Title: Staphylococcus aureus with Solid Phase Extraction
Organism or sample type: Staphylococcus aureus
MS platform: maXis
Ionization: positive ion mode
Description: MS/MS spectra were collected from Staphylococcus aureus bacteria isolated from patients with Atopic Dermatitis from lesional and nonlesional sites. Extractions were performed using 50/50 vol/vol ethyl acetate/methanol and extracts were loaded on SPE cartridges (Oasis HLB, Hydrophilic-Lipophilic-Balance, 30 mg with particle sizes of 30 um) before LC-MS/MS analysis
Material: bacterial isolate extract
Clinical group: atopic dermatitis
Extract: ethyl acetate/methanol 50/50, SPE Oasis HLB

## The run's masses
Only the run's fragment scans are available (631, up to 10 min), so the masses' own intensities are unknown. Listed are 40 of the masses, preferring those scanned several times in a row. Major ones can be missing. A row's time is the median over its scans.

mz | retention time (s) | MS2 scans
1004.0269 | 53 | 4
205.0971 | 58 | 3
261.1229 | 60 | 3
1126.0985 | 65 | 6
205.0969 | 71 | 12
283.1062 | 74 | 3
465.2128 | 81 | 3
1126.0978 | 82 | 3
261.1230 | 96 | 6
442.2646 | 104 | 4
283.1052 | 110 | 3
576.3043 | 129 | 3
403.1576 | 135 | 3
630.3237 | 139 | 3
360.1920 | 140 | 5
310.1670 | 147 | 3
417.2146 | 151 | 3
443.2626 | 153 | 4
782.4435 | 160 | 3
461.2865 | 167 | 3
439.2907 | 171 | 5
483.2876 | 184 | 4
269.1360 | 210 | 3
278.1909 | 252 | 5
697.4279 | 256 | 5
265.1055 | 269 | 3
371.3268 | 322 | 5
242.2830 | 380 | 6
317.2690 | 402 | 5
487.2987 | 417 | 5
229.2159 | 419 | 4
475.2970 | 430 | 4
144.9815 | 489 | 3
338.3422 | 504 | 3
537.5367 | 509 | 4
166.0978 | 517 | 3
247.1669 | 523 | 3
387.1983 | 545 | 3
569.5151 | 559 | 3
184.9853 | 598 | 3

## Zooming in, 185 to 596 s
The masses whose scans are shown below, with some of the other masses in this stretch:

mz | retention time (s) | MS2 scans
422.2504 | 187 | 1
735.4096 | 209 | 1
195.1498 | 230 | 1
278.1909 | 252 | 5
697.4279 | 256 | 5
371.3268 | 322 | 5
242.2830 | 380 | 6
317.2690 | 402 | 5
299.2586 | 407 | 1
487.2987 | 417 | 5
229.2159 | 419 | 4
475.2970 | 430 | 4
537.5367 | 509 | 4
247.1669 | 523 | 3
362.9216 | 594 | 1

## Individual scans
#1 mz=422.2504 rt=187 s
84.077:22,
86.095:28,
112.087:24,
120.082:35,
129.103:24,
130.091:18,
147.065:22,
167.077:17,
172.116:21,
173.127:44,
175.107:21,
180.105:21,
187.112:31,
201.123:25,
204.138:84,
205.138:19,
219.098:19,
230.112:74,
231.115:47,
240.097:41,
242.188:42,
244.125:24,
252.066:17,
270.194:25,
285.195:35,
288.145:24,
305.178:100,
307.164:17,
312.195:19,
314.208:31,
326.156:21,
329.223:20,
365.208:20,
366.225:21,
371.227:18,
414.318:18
Neutral losses: C6H12O6 to 242.188. By mass alone: 129.103 C6H13N2O+, 86.095 C5H12N+. Often a marker: 86.095 (leucine or isoleucine immonium); isomers are possible. Formula: undetermined. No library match.

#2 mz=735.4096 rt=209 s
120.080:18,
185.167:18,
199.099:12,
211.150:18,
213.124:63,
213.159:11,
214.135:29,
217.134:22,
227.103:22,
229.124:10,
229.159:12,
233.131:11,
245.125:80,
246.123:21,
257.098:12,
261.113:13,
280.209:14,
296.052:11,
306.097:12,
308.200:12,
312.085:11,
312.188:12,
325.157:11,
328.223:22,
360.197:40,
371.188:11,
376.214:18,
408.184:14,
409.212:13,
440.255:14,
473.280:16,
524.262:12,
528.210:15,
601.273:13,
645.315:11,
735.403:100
Likely formula C39H54N6O8 ([M+H]+, ion C39H55N6O8+). A better scan would help confirm this. (p = 0.76).
Chance of each structure for C39H54N6O8 [M+H]+: CC(C)CC(N)C(=O)NC(C(=O)NC(Cc1ccc(O)cc1)C(=O)N1CCCC1C(=O)NC(Cc1ccccc1)C(=O)N1CCCC1C(=O)O)C(C)C: 0.27; none of these: 0.73
Peak formulas, by exact mass: 120.080 = C8H10N+; 213.124 = C10H17N2O3+; 213.159 = C11H21N2O2+; 217.134 = C13H17N2O+; 229.159 = C16H21O+; 233.131 = C18H17+; 246.123 = C13H16N3O2+; 308.200 = C21H26NO+; 408.184 = C18H26N5O6+; 524.262 = C30H38NO7+; 528.210 = C25H30N5O8+; 645.315 = C37H45N2O8+ (C2H10N4 lost); 735.403 = C39H55N6O8+ (precursor)

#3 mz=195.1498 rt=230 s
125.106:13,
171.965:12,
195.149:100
Tentative composition C11H19N2O+. A better scan would help confirm this. (p = 0.76).
Peak formulas, by exact mass: 125.106 = C7H13N2+ (C4H6O lost); 195.149 = C11H19N2O+ (precursor)

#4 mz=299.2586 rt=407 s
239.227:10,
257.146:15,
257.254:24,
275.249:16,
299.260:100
Tentative composition C18H35O3+. A better scan would help confirm this.

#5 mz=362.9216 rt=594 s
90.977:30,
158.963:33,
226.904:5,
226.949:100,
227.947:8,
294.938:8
Likely inorganic or metal-containing ion. (p = 0.80)

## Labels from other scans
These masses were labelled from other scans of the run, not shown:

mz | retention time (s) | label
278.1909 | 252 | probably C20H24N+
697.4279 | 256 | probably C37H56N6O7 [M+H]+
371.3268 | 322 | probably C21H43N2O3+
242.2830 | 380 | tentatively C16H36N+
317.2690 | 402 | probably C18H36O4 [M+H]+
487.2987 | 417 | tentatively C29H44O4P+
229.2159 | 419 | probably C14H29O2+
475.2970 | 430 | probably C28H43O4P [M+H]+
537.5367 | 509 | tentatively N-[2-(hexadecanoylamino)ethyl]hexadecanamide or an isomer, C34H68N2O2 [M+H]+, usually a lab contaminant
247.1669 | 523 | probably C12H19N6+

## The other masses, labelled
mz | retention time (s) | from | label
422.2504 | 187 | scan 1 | unassigned
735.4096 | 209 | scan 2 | probably C39H54N6O8 [M+H]+
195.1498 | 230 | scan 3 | tentatively C11H19N2O+
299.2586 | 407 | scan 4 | tentatively C18H35O3+
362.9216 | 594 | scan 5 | probably an inorganic or metal-containing ion